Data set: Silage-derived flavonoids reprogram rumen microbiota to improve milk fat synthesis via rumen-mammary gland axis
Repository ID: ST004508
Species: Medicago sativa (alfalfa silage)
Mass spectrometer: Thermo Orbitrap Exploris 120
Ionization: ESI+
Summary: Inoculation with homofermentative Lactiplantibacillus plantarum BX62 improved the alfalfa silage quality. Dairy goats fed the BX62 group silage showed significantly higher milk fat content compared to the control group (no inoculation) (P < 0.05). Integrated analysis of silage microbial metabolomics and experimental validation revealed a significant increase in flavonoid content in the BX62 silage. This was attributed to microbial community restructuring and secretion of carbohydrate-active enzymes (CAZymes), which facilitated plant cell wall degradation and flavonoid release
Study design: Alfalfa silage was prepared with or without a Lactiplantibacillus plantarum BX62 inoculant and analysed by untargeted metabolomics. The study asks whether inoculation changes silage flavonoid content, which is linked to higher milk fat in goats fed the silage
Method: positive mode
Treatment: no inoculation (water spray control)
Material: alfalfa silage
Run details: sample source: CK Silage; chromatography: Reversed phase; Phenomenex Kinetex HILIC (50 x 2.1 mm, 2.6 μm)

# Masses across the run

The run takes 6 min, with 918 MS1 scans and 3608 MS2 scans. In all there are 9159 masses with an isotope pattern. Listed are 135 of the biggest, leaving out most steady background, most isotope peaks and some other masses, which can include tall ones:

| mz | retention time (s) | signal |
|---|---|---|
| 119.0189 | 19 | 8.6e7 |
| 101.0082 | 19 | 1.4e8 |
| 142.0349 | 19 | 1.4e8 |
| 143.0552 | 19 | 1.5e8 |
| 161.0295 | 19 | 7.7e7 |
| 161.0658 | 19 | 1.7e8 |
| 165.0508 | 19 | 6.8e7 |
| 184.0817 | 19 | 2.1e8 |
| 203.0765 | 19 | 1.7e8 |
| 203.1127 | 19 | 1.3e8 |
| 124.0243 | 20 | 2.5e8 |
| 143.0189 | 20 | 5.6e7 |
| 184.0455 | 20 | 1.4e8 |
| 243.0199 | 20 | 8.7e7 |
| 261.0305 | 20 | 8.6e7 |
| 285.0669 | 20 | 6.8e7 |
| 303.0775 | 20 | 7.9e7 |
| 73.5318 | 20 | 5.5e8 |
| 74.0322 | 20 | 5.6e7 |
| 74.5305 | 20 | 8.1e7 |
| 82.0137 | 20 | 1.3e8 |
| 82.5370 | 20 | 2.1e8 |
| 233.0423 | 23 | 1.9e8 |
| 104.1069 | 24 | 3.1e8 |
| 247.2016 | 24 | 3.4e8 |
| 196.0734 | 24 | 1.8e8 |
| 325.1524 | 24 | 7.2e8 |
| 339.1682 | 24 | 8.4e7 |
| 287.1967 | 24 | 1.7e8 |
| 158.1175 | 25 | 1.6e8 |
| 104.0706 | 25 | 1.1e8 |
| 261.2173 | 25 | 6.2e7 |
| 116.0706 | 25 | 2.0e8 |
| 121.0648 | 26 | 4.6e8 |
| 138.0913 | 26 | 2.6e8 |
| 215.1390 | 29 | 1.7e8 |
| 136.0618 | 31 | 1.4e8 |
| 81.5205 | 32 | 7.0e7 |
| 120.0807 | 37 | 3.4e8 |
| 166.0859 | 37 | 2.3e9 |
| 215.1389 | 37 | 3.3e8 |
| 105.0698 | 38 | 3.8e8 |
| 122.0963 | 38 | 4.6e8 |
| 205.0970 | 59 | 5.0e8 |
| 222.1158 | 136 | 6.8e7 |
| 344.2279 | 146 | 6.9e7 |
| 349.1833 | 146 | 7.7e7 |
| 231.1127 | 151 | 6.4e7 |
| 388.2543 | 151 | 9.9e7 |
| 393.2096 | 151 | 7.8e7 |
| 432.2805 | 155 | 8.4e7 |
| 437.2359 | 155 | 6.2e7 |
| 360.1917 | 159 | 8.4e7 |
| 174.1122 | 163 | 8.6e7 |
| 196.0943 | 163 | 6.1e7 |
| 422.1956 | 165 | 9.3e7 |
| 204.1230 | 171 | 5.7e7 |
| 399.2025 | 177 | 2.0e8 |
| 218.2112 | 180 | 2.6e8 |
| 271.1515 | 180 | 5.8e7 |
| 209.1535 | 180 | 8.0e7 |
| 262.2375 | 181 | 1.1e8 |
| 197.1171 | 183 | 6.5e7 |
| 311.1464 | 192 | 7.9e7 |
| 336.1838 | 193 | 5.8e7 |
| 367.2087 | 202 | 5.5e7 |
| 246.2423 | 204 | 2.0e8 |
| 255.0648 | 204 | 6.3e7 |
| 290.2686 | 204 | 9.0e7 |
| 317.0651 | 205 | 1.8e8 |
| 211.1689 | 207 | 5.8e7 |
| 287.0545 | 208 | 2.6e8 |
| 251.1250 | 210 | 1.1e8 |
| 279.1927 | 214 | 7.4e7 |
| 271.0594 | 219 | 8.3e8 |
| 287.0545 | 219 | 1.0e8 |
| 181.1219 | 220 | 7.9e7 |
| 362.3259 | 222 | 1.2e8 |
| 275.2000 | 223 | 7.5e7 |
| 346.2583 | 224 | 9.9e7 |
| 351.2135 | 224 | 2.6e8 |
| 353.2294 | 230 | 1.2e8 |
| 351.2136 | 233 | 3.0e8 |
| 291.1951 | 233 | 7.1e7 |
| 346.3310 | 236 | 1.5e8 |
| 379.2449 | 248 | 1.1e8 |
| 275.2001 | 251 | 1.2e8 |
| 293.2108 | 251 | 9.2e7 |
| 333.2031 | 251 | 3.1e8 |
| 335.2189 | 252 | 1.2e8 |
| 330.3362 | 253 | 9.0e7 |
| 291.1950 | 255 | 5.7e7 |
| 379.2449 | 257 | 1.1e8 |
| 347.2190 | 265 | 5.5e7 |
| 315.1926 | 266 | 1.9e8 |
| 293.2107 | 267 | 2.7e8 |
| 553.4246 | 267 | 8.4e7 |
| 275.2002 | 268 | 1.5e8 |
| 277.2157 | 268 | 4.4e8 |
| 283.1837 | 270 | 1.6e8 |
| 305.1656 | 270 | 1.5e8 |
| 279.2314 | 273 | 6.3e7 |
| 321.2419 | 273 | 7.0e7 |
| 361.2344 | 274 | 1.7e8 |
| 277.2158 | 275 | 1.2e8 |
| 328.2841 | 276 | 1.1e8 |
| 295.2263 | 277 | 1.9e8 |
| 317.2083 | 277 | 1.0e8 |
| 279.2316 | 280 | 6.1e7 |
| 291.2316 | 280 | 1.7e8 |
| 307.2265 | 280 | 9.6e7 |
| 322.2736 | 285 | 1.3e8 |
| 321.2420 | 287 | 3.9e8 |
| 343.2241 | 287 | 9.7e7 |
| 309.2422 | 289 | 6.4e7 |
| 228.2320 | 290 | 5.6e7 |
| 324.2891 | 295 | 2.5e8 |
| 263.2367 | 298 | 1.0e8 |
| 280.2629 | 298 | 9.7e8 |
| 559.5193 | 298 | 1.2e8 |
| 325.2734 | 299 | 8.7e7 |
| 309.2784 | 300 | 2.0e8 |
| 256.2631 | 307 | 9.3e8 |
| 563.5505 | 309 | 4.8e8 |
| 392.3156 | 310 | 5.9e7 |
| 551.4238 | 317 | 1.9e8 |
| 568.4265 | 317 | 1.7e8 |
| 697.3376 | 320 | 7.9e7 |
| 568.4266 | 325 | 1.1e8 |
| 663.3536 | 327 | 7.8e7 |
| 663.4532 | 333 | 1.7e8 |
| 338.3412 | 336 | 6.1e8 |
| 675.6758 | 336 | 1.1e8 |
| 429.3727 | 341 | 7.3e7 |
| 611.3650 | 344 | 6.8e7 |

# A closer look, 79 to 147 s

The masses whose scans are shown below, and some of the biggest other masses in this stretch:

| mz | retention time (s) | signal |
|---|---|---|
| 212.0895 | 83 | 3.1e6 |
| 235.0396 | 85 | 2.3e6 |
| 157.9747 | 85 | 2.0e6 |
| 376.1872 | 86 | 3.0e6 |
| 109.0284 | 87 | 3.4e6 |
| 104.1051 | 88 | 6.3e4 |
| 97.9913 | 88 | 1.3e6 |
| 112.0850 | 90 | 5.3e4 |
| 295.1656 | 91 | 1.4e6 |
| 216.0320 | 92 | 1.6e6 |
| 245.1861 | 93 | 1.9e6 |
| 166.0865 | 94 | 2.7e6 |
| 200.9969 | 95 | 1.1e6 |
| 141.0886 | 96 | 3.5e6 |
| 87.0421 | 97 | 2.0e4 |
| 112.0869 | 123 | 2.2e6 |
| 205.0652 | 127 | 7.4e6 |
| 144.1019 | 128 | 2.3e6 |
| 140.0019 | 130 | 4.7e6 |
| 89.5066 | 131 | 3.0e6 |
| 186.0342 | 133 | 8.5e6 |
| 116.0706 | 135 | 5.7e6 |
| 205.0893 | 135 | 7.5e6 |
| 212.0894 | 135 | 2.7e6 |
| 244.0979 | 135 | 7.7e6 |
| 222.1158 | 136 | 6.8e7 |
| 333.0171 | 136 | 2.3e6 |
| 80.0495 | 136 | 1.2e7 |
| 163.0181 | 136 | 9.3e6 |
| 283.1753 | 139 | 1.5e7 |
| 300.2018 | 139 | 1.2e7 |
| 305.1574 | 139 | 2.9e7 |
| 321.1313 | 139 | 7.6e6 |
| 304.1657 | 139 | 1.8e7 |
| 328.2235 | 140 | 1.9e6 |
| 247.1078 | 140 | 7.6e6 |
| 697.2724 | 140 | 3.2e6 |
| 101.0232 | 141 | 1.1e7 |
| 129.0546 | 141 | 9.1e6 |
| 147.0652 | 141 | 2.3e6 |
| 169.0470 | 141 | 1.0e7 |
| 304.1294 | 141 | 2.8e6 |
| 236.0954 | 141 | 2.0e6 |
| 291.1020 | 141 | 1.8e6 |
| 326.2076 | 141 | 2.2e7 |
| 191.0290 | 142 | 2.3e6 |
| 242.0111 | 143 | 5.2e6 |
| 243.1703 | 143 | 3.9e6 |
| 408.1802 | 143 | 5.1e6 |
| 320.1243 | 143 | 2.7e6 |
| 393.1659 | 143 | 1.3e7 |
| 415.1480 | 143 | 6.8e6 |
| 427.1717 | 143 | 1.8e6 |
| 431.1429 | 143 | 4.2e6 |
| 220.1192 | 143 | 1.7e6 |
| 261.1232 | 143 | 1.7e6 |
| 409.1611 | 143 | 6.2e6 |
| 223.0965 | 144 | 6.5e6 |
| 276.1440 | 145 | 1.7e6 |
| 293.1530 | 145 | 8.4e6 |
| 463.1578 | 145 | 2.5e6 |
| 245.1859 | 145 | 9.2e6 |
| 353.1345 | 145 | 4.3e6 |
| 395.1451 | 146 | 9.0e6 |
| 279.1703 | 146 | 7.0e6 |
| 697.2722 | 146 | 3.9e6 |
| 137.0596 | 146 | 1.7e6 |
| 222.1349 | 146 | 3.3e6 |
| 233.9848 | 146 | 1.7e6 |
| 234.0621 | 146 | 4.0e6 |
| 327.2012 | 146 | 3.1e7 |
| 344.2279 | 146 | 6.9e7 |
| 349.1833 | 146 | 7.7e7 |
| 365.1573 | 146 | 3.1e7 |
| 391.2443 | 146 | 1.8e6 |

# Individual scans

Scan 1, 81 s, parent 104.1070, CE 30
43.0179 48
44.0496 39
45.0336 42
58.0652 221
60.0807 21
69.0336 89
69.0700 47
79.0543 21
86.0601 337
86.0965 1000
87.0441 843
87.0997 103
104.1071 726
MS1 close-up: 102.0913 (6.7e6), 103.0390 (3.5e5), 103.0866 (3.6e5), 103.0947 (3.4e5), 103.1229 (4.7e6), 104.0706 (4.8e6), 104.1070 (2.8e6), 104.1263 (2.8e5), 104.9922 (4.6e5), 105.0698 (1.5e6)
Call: The ion is C5H14NO+. The spectrum may be mixed.

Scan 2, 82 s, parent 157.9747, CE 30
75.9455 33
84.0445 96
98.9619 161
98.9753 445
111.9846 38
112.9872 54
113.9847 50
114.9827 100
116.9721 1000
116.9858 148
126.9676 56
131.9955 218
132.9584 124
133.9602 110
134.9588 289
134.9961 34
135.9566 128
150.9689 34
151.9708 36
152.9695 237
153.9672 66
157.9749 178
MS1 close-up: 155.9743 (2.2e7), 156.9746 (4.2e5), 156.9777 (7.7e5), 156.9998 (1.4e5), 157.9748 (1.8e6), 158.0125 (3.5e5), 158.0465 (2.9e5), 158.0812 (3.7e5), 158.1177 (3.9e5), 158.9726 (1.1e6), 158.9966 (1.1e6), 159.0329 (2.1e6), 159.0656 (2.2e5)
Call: Likely inorganic or metal-containing ion. Estimated probability 0.80.

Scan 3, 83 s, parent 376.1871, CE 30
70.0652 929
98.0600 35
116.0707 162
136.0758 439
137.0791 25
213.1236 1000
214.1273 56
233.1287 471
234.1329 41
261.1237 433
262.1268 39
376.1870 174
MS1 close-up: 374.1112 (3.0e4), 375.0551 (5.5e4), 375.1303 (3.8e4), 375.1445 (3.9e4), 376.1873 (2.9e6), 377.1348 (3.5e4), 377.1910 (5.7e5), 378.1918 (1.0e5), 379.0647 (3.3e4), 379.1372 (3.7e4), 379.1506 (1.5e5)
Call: Likely Tyr-Pro-Pro, NC(Cc1ccc(O)cc1)C(=O)N1CCCC1C(=O)N1CCCC1C(=O)O or a close isomer (C19H25N3O5, [M+H]+). Estimated probability 0.75. Likely class: Polypeptides.
Assigned peaks:
70.0652: C4H8N+
116.0707: C5H10NO2+
136.0758: C8H10NO+
213.1236: C10H17N2O3+ (C9H9NO2 lost)
233.1287: C13H17N2O2+ (C6H9NO3 lost)
261.1237: C14H17N2O3+ (C5H9NO2 lost)
376.1870: precursor

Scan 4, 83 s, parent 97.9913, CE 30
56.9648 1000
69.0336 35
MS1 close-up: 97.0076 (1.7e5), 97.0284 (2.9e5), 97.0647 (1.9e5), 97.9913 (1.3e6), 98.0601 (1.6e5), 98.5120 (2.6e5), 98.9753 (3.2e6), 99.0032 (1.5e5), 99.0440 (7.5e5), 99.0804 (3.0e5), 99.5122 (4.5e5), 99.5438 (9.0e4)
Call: Likely inorganic or metal-containing ion. This scan alone may not settle the call. Estimated probability 0.78.

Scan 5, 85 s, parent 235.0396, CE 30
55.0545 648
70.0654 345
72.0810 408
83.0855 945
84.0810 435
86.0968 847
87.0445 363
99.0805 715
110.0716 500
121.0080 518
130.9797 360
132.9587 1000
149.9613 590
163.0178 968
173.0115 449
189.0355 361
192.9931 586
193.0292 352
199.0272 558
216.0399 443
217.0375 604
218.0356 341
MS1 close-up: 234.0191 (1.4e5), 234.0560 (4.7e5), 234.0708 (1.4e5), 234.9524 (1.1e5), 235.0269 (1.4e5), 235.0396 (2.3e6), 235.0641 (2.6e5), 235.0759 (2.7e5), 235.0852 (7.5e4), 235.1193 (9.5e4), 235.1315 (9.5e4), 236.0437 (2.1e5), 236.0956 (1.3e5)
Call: Precursor loses C2H2O to 193.0292, C3H6 to 192.9931. Small ions: 99.0805 C6H11O+, 87.0445 C4H7O2+, 84.0810 C5H10N+, 83.0855 C6H11+, 72.0810 C4H10N+, 70.0654 C4H8N+, 55.0545 C4H7+. Possible markers: 84.0810 (lysine or pipecolate immonium), 70.0654 (proline immonium). Formula: undetermined. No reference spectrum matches.

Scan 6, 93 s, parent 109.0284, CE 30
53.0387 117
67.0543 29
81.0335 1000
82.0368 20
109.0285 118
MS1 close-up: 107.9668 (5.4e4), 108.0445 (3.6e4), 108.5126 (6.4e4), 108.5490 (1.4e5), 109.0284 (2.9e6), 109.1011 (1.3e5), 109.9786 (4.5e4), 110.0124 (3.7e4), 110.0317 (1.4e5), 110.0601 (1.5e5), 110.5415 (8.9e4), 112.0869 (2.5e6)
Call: The ion is C6H5O2+. Estimated probability 1.00.
Assigned peaks:
53.0387: C4H5+ (C2O2 lost)
81.0335: C5H5O+ (CO lost)
109.0285: precursor
Candidates, with the chance of each:
1,4-benzoquinone, O=C1C=CC(=O)C=C1 as [M+H]+: 27%
5-Hydroxymethyl-2-furancarboxaldehyde, O=Cc1ccc(CO)o1 as [M+H-H2O]+: 10%
1,2-Benzoquinone, O=C1C=CC=CC1=O as [M+H]+: 6%
other: 57%

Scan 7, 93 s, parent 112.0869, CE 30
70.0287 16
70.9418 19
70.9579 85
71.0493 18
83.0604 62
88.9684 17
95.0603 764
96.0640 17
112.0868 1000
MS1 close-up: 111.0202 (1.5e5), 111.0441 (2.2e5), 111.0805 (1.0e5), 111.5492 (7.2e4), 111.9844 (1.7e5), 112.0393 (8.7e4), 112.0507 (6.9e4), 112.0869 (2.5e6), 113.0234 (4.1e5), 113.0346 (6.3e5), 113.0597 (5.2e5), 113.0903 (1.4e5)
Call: Histamine, NCCc1c[nH]cn1; C5H9N3, [M+H]+. No standard was run. Estimated probability 0.94. Likely class: Organonitrogen compounds.
Assigned peaks:
83.0604: C4H7N2+ (CH3N lost)
95.0603: C5H7N2+ (NH3 lost)
112.0868: precursor
Candidates for C5H9N3 [M+H]+, with the chance of each:
Histamine, NCCc1c[nH]cn1: 94%
other: 6%

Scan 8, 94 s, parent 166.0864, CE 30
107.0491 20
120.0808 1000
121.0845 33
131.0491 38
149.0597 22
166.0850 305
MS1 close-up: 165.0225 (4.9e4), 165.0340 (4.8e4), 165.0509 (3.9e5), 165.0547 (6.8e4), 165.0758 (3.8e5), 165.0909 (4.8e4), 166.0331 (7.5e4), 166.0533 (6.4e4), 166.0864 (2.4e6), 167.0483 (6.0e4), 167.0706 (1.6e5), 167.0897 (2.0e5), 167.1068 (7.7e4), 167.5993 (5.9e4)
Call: Putatively Phenylalanine (C9H11NO2, [M+H]+): NC(Cc1ccccc1)C(=O)O. Compound class: Organic acids and derivatives > Carboxylic acids and derivatives.
Assigned peaks:
107.0491: C7H7O+ (C2H5NO lost)
120.0808: C8H10N+ (CH2O2 lost)
131.0491: C9H7O+ (H2O + NH3 lost)
149.0597: C9H9O2+ (NH3 lost)
166.0850: precursor

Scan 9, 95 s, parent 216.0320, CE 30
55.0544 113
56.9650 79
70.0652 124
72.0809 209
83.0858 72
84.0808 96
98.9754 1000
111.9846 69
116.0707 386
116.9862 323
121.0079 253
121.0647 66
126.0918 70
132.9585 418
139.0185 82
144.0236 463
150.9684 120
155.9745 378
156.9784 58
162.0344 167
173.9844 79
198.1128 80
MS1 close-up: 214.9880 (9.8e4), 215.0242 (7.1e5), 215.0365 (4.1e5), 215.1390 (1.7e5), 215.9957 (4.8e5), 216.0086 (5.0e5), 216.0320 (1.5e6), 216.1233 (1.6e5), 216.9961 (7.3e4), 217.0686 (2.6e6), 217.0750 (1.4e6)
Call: Formula only (level 4): C8H9NO4S, [M+H]+.
Assigned peaks:
55.0544: C4H7+ (C4H3NO4S lost)
70.0652: C4H8N+ (C4H2O4S lost)
84.0808: C5H10N+ (C3O4S lost)
98.9754: H3O4S+ (C8H7N lost)
111.9846: C4H2NOS+ (C4H8O3 lost)
116.0707: C5H10NO2+ (C3O2S lost)
121.0647: C8H9O+ (HNO3S lost)
132.9585: C3HO4S+ (C5H9N lost)

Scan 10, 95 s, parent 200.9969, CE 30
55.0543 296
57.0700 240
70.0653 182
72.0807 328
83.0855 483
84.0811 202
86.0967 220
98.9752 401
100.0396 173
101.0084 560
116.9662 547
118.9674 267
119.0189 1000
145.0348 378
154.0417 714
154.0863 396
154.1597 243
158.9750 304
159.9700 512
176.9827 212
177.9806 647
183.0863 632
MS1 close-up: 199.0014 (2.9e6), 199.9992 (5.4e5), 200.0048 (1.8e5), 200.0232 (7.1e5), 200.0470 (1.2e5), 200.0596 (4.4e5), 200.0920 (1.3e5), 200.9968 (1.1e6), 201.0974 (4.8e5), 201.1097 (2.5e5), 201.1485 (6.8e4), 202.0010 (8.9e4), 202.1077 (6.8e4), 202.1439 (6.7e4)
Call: Formula: undetermined. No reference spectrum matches. The spectrum may be mixed.

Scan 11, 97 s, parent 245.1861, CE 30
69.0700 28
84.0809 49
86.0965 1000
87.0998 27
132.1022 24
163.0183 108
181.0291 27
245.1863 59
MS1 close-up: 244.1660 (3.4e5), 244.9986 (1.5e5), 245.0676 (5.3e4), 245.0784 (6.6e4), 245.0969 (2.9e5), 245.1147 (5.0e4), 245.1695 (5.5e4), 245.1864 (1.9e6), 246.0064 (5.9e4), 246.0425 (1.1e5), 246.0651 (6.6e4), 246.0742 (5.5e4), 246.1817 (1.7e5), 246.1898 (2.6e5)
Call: Ion C12H25N2O3+, likely [M+H]+ of C12H24N2O3; structure open. Estimated probability 0.98. Likely class: Carboxylic acids and derivatives.
Assigned peaks:
84.0809: C5H10N+ (C7H15NO3 lost)
86.0965: C5H12N+ (C7H13NO3 lost)
245.1863: precursor
Candidates for C12H24N2O3 [M+H]+, with the chance of each:
Isoleucylisoleucine, CCC(C)C(N)C(=O)NC(C(=O)O)C(C)CC: 6%
Leucylleucine, CC(C)CC(N)C(=O)NC(CC(C)C)C(=O)O: 5%
H-Leu-Ile-OH, CCC(C)C(NC(=O)C(N)CC(C)C)C(=O)O: 5%
H-Ile-Leu-OH, CCC(C)C(N)C(=O)NC(CC(C)C)C(=O)O: 4%
other: 80%

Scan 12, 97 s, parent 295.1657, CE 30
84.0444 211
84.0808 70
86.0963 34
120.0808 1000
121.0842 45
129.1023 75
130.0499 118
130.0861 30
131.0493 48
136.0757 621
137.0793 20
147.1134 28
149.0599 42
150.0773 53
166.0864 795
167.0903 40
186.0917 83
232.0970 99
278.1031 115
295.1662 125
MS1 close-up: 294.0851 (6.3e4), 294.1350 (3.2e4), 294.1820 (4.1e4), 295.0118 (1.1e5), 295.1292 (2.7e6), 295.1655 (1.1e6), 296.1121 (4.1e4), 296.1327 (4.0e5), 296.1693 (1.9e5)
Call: Ion C15H23N2O4+, likely [M+H]+ of C15H22N2O4; structure open. Estimated probability 0.96. Likely class: Carboxylic acids and derivatives. The spectrum may be mixed.
Assigned peaks:
84.0444: C4H6NO+
84.0808: C5H10N+
120.0808: C8H10N+ (C7H13NO4 lost)
129.1023: C6H13N2O+ (C9H10O3 lost)
130.0499: C5H8NO3+ (C10H15NO lost)
131.0493: C9H7O+ (C6H16N2O3 lost)
136.0757: C8H10NO+ (C7H13NO3 lost)
149.0599: C9H9O2+ (C6H14N2O2 lost)
166.0864: C9H12NO2+ (C6H11NO2 lost)
186.0917: C12H12NO+
232.0970: C13H14NO3+
295.1662: precursor
Candidates for C15H22N2O4 [M+H]+, with the chance of each:
H-Tyr-Ile-OH, CCC(C)C(NC(=O)C(N)Cc1ccc(O)cc1)C(=O)O: 14%
H-Tyr-Leu-OH, CC(C)CC(NC(=O)C(N)Cc1ccc(O)cc1)C(=O)O: 13%
other: 73%

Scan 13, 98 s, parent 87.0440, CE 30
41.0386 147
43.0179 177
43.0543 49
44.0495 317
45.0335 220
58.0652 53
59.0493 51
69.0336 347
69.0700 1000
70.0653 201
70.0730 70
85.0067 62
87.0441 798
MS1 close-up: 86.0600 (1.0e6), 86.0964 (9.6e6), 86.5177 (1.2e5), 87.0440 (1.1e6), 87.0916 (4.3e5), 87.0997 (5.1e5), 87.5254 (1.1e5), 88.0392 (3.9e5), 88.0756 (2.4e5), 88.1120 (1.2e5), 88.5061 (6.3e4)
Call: Precursor loses H2O to 69.0336. Small ions: 69.0336 C4H5O+, 59.0493 C3H7O+, 45.0335 C2H5O+, 43.0179 C2H3O+, 41.0386 C3H5+. Formula: undetermined. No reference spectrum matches. The spectrum may be mixed.

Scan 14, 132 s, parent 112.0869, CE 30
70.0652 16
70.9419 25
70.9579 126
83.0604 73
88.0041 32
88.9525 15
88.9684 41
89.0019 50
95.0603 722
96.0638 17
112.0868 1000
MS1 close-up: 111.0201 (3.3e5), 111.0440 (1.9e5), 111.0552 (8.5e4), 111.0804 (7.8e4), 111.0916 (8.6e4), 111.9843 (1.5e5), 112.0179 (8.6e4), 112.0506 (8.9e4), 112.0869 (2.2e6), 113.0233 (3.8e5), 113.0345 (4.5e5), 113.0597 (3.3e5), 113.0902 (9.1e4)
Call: [M+H]+ of C5H9N3; best candidate, uncertain: Histamine, NCCc1c[nH]cn1. The call may need more than this one scan. Estimated probability 0.68.
Assigned peaks:
83.0604: C4H7N2+ (CH3N lost)
95.0603: C5H7N2+ (NH3 lost)
112.0868: precursor
Candidates for C5H9N3 [M+H]+, with the chance of each:
Histamine, NCCc1c[nH]cn1: 68%
other: 32%

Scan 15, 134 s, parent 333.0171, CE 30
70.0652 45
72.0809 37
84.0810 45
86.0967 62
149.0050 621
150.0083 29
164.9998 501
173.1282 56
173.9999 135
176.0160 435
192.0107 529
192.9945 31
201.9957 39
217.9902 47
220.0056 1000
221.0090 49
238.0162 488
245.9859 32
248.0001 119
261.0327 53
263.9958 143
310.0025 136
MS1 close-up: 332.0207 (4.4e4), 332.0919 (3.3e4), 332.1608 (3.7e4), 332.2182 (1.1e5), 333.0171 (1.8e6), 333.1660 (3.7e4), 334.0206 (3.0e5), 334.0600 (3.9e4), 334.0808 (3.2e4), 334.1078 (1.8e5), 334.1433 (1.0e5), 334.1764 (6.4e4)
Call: Formula candidates: C14H9N2O6S+ 0.55. Top candidate: [M+H]+ of C14H8N2O6S. If C14H9N2O6S+: peaks explained: 263.9958 C11H6NO5S+, 261.0327 C12H9N2O3S+, 248.0001 C11H6NO4S+, 220.0056 C10H6NO3S+, 192.0107 C9H6NO2S+, 176.0160 C9H6NOS+, 164.9998 C8H5O2S+, 149.0050 C8H5OS+. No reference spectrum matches.

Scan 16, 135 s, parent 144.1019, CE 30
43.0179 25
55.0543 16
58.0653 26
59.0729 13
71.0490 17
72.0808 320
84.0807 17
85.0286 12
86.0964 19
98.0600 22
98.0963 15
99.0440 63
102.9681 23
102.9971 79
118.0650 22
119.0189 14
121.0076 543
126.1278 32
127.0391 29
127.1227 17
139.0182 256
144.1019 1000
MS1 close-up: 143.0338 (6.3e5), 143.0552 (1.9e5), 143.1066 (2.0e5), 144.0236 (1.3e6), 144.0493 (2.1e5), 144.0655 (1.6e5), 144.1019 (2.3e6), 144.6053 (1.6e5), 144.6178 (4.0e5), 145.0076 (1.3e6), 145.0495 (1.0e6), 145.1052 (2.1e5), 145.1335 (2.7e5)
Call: The ion is C7H14NO2+. May be an in-source fragment. The spectrum may be mixed.

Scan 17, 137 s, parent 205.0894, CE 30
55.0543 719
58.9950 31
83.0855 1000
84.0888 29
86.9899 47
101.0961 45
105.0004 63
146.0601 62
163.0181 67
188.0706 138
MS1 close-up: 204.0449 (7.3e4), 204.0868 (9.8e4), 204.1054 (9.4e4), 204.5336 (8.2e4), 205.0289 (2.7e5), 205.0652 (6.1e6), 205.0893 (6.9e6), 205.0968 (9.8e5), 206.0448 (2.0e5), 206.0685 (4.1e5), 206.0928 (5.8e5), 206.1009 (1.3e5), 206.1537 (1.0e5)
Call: Ion formula probably C9H17O3S+. Estimated probability 0.75. The spectrum may be mixed.
Assigned peaks:
55.0543: C4H7+ (C5H10O3S lost)
83.0855: C6H11+ (C3H6O3S lost)
86.9899: C3H3OS+ (C6H14O2 lost)
101.0961: C6H13O+ (C3H4O2S lost)
105.0004: C3H5O2S+ (C6H12O lost)
Candidates for C9H16O3S [M+H]+, with the chance of each:
6-hydroxyhexyl 2-sulfanylprop-2-enoate, C=C(S)C(=O)OCCCCCCO: 24%
other: 76%

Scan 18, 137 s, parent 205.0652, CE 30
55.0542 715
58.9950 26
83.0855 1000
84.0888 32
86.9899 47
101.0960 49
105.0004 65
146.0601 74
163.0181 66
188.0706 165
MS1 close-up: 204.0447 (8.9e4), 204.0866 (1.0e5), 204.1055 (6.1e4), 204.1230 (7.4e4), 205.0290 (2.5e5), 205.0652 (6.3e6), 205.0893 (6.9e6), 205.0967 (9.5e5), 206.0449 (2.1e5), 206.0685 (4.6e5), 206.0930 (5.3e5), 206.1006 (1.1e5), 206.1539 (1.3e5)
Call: Small ions: 83.0855 C6H11+, 55.0542 C4H7+. Formula: undetermined. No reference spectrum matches. The spectrum may be mixed.

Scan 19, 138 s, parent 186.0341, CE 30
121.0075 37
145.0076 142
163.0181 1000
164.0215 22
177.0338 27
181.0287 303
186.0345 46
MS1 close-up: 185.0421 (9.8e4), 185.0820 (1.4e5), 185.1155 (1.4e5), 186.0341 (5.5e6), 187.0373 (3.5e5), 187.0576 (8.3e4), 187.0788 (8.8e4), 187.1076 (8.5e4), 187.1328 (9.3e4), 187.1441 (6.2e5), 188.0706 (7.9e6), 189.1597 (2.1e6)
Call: Likely metal adduct ion. Estimated probability 0.63.

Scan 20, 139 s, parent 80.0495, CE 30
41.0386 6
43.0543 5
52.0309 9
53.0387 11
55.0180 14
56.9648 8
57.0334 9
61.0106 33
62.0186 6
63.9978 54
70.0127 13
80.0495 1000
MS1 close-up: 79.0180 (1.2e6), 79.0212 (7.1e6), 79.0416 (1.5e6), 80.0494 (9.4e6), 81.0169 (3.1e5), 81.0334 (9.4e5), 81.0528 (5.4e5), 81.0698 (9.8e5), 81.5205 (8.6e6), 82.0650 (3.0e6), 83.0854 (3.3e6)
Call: Ion formula probably C5H6N+.

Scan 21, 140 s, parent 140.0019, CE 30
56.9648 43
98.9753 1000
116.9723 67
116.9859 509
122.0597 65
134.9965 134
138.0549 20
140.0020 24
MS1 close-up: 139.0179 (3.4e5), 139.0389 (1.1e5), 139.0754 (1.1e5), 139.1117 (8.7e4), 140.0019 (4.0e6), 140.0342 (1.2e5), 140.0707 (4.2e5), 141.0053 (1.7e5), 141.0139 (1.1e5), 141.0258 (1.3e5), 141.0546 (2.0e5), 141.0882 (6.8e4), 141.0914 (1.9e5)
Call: Likely inorganic or metal-containing ion. Estimated probability 0.80.

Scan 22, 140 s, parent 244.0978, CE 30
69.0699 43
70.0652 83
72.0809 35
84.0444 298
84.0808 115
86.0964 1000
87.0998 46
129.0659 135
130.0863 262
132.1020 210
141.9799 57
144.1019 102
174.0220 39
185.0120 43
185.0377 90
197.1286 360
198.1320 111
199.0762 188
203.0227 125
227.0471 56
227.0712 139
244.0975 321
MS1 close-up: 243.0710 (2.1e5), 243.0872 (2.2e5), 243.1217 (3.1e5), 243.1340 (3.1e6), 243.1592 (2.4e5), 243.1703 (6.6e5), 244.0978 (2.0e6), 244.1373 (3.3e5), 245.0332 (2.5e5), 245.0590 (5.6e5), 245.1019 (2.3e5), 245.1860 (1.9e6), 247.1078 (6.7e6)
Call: Ion C9H19NNaO3S+, likely [M+Na]+ of C9H19NO3S; structure open. This scan alone may not settle the call. Estimated probability 0.72.
Assigned peaks:
69.0699: C5H9+ (C4H10NNaO3S lost)
70.0652: C4H8N+ (C5H11NaO3S lost)
84.0444: C4H6NO+
84.0808: C5H10N+ (C4H9NaO3S lost)
86.0964: C5H12N+ (C4H7NaO3S lost)
130.0863: C6H12NO2+ (C3H7NaOS lost)
132.1020: C6H14NO2+ (C3H5NaOS lost)
144.1019: C7H14NO2+ (C2H5NaOS lost)
199.0762: C8H16NaO2S+ (CH3NO lost)
227.0712: C9H16NaO3S+ (NH3 lost)
244.0975: precursor
Candidates for C9H19NO3S [M+Na]+, with the chance of each:
3-sulfanylhexan-1-ol-cysteine, CCCC(CCO)SCC(N)C(=O)O: 10%
other: 90%

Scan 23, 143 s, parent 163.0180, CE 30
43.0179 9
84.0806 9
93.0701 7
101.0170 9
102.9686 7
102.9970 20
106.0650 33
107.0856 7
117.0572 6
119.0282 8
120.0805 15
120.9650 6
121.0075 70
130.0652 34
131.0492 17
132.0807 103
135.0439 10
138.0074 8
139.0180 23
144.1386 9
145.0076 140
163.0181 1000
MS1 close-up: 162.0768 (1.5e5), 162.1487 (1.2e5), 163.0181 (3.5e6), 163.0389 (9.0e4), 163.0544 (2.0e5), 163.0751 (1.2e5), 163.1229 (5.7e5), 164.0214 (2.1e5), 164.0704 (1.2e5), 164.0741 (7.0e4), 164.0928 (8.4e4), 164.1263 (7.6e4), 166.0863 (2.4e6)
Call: Precursor loses H2O to 145.0076, C2H2O to 121.0075, C2H4O2 to 102.9970. Small ions: 43.0179 C2H3O+. Formula: undetermined. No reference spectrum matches.

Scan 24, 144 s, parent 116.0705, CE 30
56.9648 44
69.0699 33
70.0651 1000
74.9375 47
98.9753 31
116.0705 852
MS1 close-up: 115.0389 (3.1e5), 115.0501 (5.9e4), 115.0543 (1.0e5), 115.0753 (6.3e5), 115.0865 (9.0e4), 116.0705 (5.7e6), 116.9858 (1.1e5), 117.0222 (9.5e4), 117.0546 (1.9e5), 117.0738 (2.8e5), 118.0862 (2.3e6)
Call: The ion is C5H10NO2+. Estimated probability 1.00. Likely class: Carboxylic acids and derivatives. May be an in-source fragment.
Assigned peaks:
70.0651: C4H8N+ (CH2O2 lost)
116.0705: precursor

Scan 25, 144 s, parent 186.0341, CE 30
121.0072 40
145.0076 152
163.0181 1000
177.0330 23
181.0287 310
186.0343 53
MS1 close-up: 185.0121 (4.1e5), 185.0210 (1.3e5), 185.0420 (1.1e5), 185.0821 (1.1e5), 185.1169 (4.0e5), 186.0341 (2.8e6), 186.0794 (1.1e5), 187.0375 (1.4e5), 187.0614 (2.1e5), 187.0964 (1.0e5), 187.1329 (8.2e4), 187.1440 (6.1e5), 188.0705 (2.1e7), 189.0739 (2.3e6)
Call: Likely metal adduct ion. Estimated probability 0.63.

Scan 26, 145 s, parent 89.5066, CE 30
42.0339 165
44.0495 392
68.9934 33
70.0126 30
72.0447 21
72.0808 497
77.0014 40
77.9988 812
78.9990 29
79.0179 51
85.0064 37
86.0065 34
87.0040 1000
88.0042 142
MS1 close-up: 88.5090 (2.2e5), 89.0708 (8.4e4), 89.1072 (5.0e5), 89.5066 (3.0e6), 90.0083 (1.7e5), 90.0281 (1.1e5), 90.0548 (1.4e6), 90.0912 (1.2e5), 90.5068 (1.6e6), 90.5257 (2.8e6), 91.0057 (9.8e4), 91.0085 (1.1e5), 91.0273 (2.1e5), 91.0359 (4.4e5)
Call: Formula: undetermined. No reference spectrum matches.

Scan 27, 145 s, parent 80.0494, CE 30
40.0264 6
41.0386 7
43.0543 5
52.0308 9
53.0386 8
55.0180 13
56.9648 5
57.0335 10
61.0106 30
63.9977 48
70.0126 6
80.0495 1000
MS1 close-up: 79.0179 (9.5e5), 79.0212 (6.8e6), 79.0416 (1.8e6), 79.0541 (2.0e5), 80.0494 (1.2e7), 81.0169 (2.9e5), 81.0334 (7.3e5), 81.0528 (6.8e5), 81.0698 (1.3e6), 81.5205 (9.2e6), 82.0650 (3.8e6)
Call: Ion formula probably C5H6N+.

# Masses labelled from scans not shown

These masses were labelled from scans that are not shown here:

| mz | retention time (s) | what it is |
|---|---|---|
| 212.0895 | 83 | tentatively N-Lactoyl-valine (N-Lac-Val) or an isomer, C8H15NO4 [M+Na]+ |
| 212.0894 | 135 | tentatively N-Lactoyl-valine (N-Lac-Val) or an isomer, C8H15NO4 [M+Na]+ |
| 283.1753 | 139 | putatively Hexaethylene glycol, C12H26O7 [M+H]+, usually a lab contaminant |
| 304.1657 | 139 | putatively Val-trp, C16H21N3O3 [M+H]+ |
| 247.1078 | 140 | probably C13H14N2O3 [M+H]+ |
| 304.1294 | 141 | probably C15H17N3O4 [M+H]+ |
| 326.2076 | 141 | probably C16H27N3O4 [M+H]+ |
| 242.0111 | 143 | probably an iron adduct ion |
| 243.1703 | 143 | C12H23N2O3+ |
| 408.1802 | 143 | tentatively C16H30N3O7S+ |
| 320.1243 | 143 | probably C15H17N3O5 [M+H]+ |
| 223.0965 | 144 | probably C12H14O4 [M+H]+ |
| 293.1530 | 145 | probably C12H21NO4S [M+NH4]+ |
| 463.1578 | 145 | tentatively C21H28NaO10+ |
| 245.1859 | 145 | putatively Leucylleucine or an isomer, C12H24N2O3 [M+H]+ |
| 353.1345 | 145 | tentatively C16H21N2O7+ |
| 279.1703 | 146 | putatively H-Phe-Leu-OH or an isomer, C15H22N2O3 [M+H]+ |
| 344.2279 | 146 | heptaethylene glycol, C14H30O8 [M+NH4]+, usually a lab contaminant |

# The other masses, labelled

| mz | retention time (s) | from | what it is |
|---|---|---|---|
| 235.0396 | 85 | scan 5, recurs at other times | unlabelled (perhaps background, or a peak's tail) |
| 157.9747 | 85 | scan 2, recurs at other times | probably an inorganic or metal-containing ion (perhaps background, or a peak's tail) |
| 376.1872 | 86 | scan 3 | likely Tyr-Pro-Pro or an isomer, C19H25N3O5 [M+H]+ |
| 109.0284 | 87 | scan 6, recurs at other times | C6H5O2+ (perhaps background, or a peak's tail) |
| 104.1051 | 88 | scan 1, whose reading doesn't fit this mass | unlabelled |
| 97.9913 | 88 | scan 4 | probably an inorganic or metal-containing ion |
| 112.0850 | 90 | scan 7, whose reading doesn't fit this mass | unlabelled |
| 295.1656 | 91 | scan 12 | probably C15H22N2O4 [M+H]+ (the spectrum may be mixed) |
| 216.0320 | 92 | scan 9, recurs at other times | probably C8H9NO4S [M+H]+ (perhaps background, or a peak's tail) |
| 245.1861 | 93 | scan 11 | probably C12H24N2O3 [M+H]+ |
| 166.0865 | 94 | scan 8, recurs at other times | putatively Phenylalanine, C9H11NO2 [M+H]+ (perhaps background, or a peak's tail) |
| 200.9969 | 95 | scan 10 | unlabelled |
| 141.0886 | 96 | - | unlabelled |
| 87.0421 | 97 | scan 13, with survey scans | probably an isotope peak of 85.0478 |
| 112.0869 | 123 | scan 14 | tentatively Histamine, C5H9N3 [M+H]+ |
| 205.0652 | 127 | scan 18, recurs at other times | unlabelled (perhaps background, or a peak's tail) |
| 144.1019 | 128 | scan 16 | probably C7H14NO2+ (the spectrum may be mixed) |
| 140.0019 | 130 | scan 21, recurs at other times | probably an inorganic or metal-containing ion (perhaps background, or a peak's tail) |
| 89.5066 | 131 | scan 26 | unlabelled |
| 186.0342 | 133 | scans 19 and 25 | probably a metal adduct ion |
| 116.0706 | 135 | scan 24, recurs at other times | C5H10NO2+ (perhaps background, or a peak's tail) |
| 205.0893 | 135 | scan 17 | tentatively C9H17O3S+ (the spectrum may be mixed) |
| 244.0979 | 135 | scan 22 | probably C9H19NO3S [M+Na]+ |
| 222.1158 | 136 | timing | probably [M+H]+ of the molecule that gives 244.0979 (C9H19NO3S) |
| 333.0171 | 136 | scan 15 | unlabelled |
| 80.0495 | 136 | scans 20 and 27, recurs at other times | tentatively C5H6N+ (perhaps background, or a peak's tail) |
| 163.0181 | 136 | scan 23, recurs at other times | unlabelled (perhaps background, or a peak's tail) |
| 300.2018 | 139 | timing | probably [M+NH4]+ of the molecule that gives 283.1753 (putatively Hexaethylene glycol), usually a lab contaminant |
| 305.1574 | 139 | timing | probably [M+Na]+ of the molecule that gives 283.1753 (putatively Hexaethylene glycol), usually a lab contaminant |
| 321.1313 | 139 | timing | probably [M+K]+ of the molecule that gives 283.1753 (putatively Hexaethylene glycol), usually a lab contaminant |
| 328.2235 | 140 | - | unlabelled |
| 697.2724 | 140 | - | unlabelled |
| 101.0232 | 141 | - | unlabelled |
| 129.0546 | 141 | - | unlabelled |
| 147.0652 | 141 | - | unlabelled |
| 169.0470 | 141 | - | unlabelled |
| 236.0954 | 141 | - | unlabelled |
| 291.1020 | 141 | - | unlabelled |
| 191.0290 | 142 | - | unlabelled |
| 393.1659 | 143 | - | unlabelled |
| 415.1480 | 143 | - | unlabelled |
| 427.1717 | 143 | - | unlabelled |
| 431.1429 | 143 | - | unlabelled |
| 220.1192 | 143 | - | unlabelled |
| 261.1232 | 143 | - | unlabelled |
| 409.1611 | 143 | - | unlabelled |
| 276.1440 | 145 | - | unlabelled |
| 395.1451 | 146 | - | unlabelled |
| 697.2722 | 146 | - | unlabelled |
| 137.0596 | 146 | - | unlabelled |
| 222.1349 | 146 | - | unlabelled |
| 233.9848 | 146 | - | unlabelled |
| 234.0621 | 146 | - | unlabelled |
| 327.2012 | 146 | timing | probably [M+H]+ of the molecule that gives 344.2279 (heptaethylene glycol), usually a lab contaminant |
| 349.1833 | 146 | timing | probably [M+Na]+ of the molecule that gives 344.2279 (heptaethylene glycol), usually a lab contaminant |
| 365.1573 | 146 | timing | probably [M+K]+ of the molecule that gives 344.2279 (heptaethylene glycol), usually a lab contaminant |
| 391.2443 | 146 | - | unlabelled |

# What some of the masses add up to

- At 135 s, 2 masses probably come from one molecule, C9H19NO3S: 244.0979 [M+Na]+ and 222.1158 [M+H]+.
- At 139 s, 4 masses probably come from one molecule, putatively Hexaethylene glycol (C12H26O7), usually a lab contaminant: 283.1753 [M+H]+, 305.1574 [M+Na]+, 300.2018 [M+NH4]+ and 321.1313 [M+K]+.
- At 146 s, 4 masses probably come from one molecule, heptaethylene glycol (C14H30O8), usually a lab contaminant: 344.2279 [M+NH4]+, 327.2012 [M+H]+, 349.1833 [M+Na]+ and 365.1573 [M+K]+.